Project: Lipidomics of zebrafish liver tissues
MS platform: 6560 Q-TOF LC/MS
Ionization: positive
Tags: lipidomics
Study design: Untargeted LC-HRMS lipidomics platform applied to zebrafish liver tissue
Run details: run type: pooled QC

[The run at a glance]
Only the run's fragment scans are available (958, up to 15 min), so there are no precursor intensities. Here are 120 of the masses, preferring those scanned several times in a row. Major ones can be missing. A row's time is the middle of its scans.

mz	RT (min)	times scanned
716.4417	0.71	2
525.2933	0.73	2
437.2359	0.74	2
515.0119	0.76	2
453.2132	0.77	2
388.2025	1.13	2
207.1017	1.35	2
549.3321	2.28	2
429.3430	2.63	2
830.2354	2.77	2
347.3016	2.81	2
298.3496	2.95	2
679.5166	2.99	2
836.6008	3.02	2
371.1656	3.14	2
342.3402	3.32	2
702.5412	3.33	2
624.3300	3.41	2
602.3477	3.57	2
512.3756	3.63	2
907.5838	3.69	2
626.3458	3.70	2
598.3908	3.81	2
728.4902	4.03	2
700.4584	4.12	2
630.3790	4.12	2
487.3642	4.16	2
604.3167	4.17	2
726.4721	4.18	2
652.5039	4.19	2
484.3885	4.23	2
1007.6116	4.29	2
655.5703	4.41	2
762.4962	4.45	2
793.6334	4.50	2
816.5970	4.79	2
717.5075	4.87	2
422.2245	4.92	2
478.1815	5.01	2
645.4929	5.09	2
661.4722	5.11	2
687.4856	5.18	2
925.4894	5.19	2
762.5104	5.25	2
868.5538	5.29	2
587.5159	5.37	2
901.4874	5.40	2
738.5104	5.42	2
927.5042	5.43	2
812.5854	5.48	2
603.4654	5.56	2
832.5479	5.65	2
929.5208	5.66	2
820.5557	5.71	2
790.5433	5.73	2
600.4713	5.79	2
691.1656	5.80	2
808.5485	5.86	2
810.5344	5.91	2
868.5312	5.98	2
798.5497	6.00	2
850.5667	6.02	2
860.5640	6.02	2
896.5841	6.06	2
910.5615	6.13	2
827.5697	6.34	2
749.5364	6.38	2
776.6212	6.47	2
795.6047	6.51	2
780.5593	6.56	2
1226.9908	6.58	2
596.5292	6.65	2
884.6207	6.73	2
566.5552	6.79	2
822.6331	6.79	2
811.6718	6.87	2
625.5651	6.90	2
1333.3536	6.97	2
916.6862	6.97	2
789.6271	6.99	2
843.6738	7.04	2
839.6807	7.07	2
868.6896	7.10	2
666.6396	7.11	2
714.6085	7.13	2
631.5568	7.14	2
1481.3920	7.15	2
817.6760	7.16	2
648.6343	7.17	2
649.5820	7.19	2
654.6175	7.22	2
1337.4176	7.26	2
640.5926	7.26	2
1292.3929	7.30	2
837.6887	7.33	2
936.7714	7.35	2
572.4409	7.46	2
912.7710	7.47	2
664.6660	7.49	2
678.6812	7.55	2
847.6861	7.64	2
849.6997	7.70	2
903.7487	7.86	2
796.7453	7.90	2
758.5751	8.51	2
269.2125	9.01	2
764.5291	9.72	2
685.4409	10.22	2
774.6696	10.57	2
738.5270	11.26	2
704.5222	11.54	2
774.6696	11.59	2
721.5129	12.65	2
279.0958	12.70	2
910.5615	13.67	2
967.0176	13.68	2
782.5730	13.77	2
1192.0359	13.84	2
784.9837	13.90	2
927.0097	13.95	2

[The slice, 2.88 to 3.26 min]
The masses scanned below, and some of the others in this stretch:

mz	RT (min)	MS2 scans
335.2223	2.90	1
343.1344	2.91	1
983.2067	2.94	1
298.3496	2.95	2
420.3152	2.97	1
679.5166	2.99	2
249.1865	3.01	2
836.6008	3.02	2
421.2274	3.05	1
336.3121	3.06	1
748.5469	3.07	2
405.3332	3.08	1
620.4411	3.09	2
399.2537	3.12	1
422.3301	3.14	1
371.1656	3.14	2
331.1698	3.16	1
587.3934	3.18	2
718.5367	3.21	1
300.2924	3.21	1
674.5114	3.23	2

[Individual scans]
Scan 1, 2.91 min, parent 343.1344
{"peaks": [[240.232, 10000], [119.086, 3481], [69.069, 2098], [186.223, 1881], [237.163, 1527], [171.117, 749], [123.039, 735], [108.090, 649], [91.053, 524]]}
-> Fragments with one fitting formula: 171.117 C13H15+, 119.086 C9H11+, 91.053 C7H7+, 69.069 C5H9+. No formula scored well. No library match.

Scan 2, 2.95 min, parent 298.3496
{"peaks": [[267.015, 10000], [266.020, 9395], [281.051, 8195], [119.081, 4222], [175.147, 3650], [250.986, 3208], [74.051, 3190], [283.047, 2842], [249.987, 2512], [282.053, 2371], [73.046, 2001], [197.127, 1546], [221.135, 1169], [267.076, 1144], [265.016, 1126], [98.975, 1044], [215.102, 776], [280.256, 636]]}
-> Best ion formula, uncertain: C20H44N+. Much of the strong signal is not assigned to this ion.

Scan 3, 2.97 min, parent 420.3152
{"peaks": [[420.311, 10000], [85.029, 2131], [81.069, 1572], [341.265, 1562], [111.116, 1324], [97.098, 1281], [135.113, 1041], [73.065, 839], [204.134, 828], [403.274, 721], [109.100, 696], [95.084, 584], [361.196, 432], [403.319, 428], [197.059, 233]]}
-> Best ion formula, uncertain: C25H42NO4+.
Assigned peaks: 73.065: C4H9O+; 81.069: C6H9+; 85.029: C4H5O2+; 109.100: C8H13+; 111.116: C8H15+; 197.059: C13H9O2+; 420.311: C25H42NO4+ (precursor)

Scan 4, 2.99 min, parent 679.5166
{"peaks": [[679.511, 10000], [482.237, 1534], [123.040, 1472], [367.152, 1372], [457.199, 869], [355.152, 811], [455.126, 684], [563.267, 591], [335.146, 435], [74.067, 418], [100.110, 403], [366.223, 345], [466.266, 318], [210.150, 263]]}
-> Best ion formula, uncertain: C40H71O8+. A better scan would help confirm this.

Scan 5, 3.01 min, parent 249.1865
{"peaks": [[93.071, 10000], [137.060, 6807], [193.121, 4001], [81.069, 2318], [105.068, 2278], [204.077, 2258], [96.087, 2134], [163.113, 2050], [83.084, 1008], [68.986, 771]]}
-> Ion C16H25O2+, likely [M+H]+ of C16H24O2; structure open.
Assigned peaks: 81.069: C6H9+; 93.071: C7H9+; 137.060: C8H9O2+; 193.121: C12H17O2+

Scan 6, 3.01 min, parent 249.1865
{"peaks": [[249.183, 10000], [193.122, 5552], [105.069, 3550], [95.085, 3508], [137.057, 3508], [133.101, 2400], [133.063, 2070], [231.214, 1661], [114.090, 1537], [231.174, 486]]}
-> Ion formula C16H25O2+; adduct and structure open.

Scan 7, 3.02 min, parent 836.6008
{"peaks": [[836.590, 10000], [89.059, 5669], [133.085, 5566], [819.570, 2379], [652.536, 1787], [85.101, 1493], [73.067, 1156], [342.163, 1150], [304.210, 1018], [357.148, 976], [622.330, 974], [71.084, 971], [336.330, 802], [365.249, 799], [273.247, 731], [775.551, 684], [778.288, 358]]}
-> Best ion formula, uncertain: C40H86NO16+.
Assigned peaks: 85.101: C6H13+; 89.059: C4H9O2+; 133.085: C6H13O3+; 304.210: C15H30NO5+; 342.163: C24H22O2+•; 365.249: C25H33O2+; 652.536: C35H74NO9+; 819.570: C40H83O16+; 836.590: C40H86NO16+ (precursor)

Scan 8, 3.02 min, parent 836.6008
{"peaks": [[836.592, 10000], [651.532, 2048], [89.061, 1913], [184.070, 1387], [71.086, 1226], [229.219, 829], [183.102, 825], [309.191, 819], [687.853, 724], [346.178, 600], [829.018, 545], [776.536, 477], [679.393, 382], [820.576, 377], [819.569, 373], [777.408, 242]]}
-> Neutral losses: NH3 to 819.569. Fragments with one fitting formula: 71.086 C5H11+. No formula scored well. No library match.

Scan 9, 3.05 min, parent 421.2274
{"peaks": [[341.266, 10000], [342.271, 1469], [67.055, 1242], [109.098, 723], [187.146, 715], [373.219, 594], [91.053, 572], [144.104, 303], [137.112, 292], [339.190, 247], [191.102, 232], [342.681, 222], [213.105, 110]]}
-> [M+Na]+ of C18H38O7S; probably 2-[2-(2-dodecoxyethoxy)ethoxy]ethyl hydrogen sulfate, CCCCCCCCCCCCOCCOCCOCCOS(=O)(=O)O or a near isomer.
Assigned peaks: 91.053: C7H7+; 341.266: C18H38NaO4+; 373.219: C17H34NaO7+

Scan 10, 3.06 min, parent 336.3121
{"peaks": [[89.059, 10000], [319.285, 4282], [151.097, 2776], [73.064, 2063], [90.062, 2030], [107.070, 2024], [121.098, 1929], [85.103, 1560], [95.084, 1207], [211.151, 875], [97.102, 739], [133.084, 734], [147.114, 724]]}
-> [M+NH4]+ of C18H38O4; a weak lead is Triethylene Glycol Monododecyl Ether, CCCCCCCCCCCCOCCOCCOCCO or something close to it. Likely class: Organooxygen compounds.
Assigned peaks: 73.064: C4H9O+; 97.102: C7H13+; 107.070: C4H11O3+; 151.097: C6H15O4+; 319.285: C18H39O4+

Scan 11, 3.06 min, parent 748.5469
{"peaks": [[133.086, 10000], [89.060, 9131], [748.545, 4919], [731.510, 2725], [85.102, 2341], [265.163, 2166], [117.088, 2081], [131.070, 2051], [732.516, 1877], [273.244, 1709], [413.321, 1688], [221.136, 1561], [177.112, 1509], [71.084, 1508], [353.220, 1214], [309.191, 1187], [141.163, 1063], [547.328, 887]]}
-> Ion C36H78NO14+, likely [M+NH4]+ of C36H74O14; structure open.
Possible structures for C36H74O14 [M+NH4]+ (probability): CCCCCCCCCCOCCOCCOCCOCCOCCOCCOCCOCCOCCOCCOCCOCCOCCO: 0.46; other: 0.54
Assigned peaks: 89.060: C4H9O2+; 131.070: C6H11O3+; 133.086: C6H13O3+; 141.163: C10H21+; 177.112: C8H17O4+; 265.163: C12H25O6+; 273.244: C19H31N+•; 309.191: C14H29O7+; 353.220: C19H31NO5+•; 731.510: C36H75O14+; 748.545: C36H78NO14+ (precursor)

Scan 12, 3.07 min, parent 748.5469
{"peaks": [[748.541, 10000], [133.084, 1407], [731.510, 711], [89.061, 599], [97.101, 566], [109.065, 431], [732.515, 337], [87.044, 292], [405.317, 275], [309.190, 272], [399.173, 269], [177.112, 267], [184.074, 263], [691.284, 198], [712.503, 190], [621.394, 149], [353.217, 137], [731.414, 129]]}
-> Ion C36H78NO14+, likely [M+NH4]+ of C36H74O14; structure open.
Possible structures for C36H74O14 [M+NH4]+ (probability): CCCCCCCCCCOCCOCCOCCOCCOCCOCCOCCOCCOCCOCCOCCOCCOCCO: 0.38; other: 0.62
Assigned peaks: 87.044: C4H7O2+; 89.061: C4H9O2+; 97.101: C7H13+; 109.065: C7H9O+; 177.112: C8H17O4+; 309.190: C14H29O7+; 353.217: C16H33O8+; 405.317: C29H41O+; 731.510: C36H75O14+; 748.541: C36H78NO14+ (precursor)

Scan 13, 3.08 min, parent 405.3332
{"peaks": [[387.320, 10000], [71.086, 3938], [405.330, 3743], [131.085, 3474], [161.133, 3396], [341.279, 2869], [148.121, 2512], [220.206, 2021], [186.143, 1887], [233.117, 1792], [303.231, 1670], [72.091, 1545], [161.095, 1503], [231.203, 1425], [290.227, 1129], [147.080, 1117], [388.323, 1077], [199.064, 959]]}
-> Neutral losses: H2O to 387.320. Fragments with one fitting formula: 161.133 C12H17+, 131.085 C10H11+, 71.086 C5H11+. Ranked ion formulas (unconfirmed): C21H45N2O5+, score 0.15. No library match.

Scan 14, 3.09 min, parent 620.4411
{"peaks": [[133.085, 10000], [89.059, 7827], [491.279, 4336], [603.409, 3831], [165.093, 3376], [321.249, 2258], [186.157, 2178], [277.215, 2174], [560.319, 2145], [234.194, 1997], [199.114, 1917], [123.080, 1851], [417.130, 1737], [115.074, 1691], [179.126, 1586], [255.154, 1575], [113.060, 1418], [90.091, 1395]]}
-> Best ion formula, uncertain: C32H62NO10+. Likely class: Phenol ethers.
Assigned peaks: 89.059: C4H9O2+; 113.060: C6H9O2+; 115.074: C6H11O2+; 123.080: C8H11O+; 133.085: C6H13O3+; 277.215: C18H29O2+; 603.409: C32H59O10+

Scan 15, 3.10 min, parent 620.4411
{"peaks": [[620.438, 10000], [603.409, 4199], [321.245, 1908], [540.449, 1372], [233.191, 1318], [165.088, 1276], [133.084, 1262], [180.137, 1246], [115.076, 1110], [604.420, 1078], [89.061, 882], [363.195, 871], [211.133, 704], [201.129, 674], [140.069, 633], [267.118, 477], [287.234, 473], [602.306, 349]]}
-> Ion formula C32H62NO10+; adduct and structure open. A better scan would help confirm this.
Assigned peaks: 115.076: C6H11O2+; 211.133: C12H19O3+; 233.191: C16H25O+; 267.118: C21H15+; 321.245: C23H31N+•; 603.409: C32H59O10+; 620.438: C32H62NO10+ (precursor)

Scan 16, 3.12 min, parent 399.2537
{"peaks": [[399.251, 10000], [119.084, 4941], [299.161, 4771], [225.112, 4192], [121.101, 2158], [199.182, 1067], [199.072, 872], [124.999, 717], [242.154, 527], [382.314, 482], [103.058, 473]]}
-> [M+H]+ of C18H39O7P; a weak lead is Tri(butoxyethyl)phosphate, CCCCOCCOP(=O)(OCCOCCCC)OCCOCCCC or something close to it.
Assigned peaks: 119.084: C9H11+; 121.101: C9H13+; 124.999: C2H6O4P+; 199.072: C6H16O5P+; 299.161: C12H28O6P+; 399.251: C18H40O7P+ (precursor)

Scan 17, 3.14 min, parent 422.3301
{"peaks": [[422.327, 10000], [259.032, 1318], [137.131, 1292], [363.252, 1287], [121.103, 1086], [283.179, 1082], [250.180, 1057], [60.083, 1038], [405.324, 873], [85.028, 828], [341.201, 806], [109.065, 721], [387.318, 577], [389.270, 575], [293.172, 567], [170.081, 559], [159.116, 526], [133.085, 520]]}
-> Best ion formula, uncertain: C25H44NO4+. A better scan would help confirm this.
Assigned peaks: 85.028: C4H5O2+; 109.065: C7H9O+; 137.131: C10H17+; 159.116: C12H15+; 170.081: C8H12NO3+; 250.180: C15H24NO2+; 283.179: C15H25NO4+•; 293.172: C17H25O4+; 363.252: C22H35O4+; 405.324: C25H43NO3+•; 422.327: C25H44NO4+ (precursor)

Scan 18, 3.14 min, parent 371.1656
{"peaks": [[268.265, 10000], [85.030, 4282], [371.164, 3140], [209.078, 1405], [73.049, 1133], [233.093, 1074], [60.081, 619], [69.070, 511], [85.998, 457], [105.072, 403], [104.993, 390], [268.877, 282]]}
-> Fragments with one fitting formula: 69.070 C5H9+, 60.081 C3H10N+. No formula scored well. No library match.

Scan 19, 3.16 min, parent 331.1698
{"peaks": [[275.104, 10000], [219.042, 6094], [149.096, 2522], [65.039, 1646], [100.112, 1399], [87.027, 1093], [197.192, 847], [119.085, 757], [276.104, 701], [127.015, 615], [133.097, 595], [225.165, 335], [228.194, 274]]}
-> Ion C16H28O5P+, likely [M+H]+ of C16H27O5P; structure open. Likely class: Organic phosphoric acids and derivatives.
Possible structures for C16H27O5P [M+H]+ (probability): (3,5-ditert-butyl-4-hydroxyphenyl) dimethyl phosphate, COP(=O)(OC)Oc1cc(C(C)(C)C)c(O)c(C(C)(C)C)c1: 0.48; other: 0.52
Assigned peaks: 65.039: C5H5+; 119.085: C9H11+; 127.015: C2H8O4P+; 149.096: C10H13O+; 219.042: C8H12O5P+; 275.104: C12H20O5P+

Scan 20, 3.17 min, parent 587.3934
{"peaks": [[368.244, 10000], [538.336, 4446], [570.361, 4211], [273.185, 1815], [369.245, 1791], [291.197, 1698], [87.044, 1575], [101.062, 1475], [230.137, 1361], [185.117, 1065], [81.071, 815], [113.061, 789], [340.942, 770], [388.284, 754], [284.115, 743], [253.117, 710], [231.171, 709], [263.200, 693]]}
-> Neutral losses: NH3 to 570.361. Fragments with one fitting formula: 87.044 C4H7O2+. No formula scored well. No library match.

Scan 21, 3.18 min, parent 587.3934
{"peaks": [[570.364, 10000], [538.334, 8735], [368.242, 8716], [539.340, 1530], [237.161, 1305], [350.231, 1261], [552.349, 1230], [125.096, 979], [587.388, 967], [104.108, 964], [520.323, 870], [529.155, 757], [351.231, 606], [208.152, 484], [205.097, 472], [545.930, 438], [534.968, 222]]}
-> Neutral losses: NH3 to 570.364, H2O + NH3 to 552.349. No formula scored well. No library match.

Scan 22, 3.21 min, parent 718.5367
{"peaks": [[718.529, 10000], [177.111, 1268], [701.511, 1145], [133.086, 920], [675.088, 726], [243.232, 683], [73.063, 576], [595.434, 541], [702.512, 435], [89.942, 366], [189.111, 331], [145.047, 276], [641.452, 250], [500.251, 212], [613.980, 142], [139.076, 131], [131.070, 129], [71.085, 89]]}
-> Fragments with one fitting formula: 133.086 C6H13O3+, 71.085 C5H11+. Commonly read as 133.086 (polyethylene glycol unit), though other structures fit. No formula scored well. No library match.

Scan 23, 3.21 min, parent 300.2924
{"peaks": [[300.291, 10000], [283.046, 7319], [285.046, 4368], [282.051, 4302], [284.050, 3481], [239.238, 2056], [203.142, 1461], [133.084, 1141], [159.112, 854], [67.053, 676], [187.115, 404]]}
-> Ion formula C18H38NO2+; adduct and structure open. Much of the strong signal is not assigned to this ion.

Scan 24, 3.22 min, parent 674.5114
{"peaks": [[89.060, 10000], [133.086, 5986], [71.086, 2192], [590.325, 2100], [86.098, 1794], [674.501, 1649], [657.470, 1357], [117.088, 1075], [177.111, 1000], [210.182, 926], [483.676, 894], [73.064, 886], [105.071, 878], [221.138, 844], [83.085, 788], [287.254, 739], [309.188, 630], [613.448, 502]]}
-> Ion C33H72NO12+, likely [M+NH4]+ of C33H68O12; structure open.
Assigned peaks: 71.086: C5H11+; 73.064: C4H9O+; 83.085: C6H11+; 89.060: C4H9O2+; 105.071: C8H9+; 133.086: C6H13O3+; 177.111: C8H17O4+; 221.138: C10H21O5+; 309.188: C14H29O7+; 613.448: C31H65O11+; 674.501: C33H72NO12+ (precursor)

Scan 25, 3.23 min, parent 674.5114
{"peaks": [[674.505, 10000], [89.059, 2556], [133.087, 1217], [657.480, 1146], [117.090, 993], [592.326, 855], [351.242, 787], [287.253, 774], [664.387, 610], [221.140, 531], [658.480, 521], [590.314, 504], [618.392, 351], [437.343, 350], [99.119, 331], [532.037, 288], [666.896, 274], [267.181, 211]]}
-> Best ion formula, uncertain: C33H72NO12+.
Assigned peaks: 89.059: C4H9O2+; 117.090: C6H13O2+; 221.140: C10H21O5+; 267.181: C12H27O6+; 351.242: C20H33NO4+•; 657.480: C33H69O12+; 674.505: C33H72NO12+ (precursor)

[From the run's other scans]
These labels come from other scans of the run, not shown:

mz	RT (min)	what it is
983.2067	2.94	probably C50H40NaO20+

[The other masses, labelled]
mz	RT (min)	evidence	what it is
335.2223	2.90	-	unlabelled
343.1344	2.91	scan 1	unlabelled
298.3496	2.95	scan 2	tentatively C20H44N+ (the spectrum may be mixed)
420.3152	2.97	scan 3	tentatively C25H42NO4+
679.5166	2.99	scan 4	tentatively C40H71O8+
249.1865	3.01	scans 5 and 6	probably C16H24O2 [M+H]+
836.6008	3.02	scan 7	tentatively C40H86NO16+
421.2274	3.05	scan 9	likely 2-[2-(2-dodecoxyethoxy)ethoxy]ethyl hydrogen sulfate or an isomer, C18H38O7S [M+Na]+, usually a lab contaminant
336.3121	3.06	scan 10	tentatively Triethylene Glycol Monododecyl Ether or an isomer, C18H38O4 [M+NH4]+, usually a lab contaminant
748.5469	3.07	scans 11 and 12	probably C36H74O14 [M+NH4]+
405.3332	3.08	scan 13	unlabelled
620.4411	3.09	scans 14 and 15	tentatively C32H62NO10+
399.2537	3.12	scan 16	tentatively Tri(butoxyethyl)phosphate or an isomer, C18H39O7P [M+H]+, usually a lab contaminant
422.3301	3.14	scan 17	tentatively C25H44NO4+
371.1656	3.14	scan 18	unlabelled
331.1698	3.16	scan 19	probably C16H27O5P [M+H]+
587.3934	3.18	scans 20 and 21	unlabelled
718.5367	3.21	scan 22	unlabelled
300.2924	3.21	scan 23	probably C18H38NO2+ (the spectrum may be mixed)
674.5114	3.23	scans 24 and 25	probably C33H68O12 [M+NH4]+